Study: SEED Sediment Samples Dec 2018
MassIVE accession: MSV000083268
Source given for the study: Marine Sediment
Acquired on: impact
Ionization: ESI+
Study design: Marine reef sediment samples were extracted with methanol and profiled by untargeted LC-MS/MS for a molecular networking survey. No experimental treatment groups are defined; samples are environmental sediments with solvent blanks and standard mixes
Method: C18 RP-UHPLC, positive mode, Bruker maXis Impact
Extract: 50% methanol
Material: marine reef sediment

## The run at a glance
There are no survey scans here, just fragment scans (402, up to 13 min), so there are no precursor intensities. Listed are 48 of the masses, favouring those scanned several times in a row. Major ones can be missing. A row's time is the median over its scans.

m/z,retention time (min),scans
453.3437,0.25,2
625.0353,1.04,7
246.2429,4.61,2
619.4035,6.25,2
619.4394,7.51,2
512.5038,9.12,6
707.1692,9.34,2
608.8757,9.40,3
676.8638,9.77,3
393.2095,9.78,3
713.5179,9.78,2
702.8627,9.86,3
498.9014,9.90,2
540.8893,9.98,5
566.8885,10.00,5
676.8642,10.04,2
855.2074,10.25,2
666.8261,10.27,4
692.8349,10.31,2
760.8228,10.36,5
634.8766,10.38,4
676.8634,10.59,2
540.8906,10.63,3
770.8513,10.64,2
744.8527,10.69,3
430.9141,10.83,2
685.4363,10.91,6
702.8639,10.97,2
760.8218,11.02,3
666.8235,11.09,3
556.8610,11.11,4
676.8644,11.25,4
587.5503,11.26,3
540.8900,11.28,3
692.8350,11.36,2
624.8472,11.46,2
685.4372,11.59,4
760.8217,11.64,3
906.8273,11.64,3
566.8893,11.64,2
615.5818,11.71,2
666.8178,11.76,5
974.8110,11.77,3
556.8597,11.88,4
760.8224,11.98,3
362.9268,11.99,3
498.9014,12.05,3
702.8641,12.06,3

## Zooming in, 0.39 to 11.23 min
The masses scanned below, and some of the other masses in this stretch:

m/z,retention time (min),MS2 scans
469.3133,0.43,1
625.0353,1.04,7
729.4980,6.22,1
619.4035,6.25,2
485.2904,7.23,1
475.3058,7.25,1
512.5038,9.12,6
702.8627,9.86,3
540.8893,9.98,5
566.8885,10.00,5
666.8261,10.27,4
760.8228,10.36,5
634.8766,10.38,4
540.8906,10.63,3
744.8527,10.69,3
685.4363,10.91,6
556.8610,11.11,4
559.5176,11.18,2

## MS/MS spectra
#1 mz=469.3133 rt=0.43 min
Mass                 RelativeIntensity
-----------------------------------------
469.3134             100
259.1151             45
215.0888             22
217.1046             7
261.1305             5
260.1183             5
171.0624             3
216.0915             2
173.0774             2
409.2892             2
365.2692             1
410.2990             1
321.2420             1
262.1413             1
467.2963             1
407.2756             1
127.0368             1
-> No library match. Tentative formulas, best first: C24H46NaO7+ 0.31.

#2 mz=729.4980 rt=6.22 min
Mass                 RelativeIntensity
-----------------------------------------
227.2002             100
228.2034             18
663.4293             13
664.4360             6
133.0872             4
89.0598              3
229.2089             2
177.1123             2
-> Likely CCCCCCCCCCCC(=O)OCCOCCOCCOCCOCCOCCOCCOCCOCCOCCOCCOCCO or a close isomer (C36H72O14, [M+H]+). Likely class: Fatty Acyls.
Fragment ions: 227.2002 C14H27O2+; 663.4293 C34H63O12+

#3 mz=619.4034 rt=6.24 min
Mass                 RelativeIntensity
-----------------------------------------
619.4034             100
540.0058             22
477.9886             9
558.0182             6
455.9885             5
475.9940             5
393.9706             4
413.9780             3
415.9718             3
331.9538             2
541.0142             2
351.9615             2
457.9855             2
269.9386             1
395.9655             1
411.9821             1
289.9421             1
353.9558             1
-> Ion formula probably C30H60NaO11+.

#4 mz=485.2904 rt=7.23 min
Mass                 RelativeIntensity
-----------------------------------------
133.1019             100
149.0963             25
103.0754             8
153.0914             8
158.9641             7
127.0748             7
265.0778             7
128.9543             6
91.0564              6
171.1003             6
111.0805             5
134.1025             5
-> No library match. No confident formula.

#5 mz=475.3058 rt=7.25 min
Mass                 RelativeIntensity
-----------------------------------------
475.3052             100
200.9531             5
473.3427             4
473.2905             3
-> Ion formula probably C28H43O6+.

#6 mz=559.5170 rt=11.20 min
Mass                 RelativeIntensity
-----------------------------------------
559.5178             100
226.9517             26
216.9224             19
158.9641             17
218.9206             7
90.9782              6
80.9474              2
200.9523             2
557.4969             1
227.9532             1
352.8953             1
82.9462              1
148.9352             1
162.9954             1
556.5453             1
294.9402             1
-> Reads as inorganic or metal-containing ion.

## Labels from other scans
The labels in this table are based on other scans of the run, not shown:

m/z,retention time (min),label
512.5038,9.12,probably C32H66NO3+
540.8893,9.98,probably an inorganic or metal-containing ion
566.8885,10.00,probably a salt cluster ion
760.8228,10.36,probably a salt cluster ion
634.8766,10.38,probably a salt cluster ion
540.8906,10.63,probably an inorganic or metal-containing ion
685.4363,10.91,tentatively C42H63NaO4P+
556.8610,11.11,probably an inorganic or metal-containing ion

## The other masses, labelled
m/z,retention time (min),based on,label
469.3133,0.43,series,"probably a PEG-type polymer or detergent, in a series 44.026 Da apart in neutral mass"
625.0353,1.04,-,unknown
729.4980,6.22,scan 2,"likely CCCCCCCCCCCC(=O)OCCOCCOCCOCCOCCOCCOCCOCCOCCOCCOCCOCCO or an isomer, C36H72O14 [M+H]+, usually a lab contaminant"
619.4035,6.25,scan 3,tentatively C30H60NaO11+
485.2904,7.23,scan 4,unknown
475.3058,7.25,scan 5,"tentatively C28H43O6+, in a PEG-type series, so probably a contaminant"
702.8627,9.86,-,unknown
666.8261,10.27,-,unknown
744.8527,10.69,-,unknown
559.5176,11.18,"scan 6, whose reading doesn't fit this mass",unknown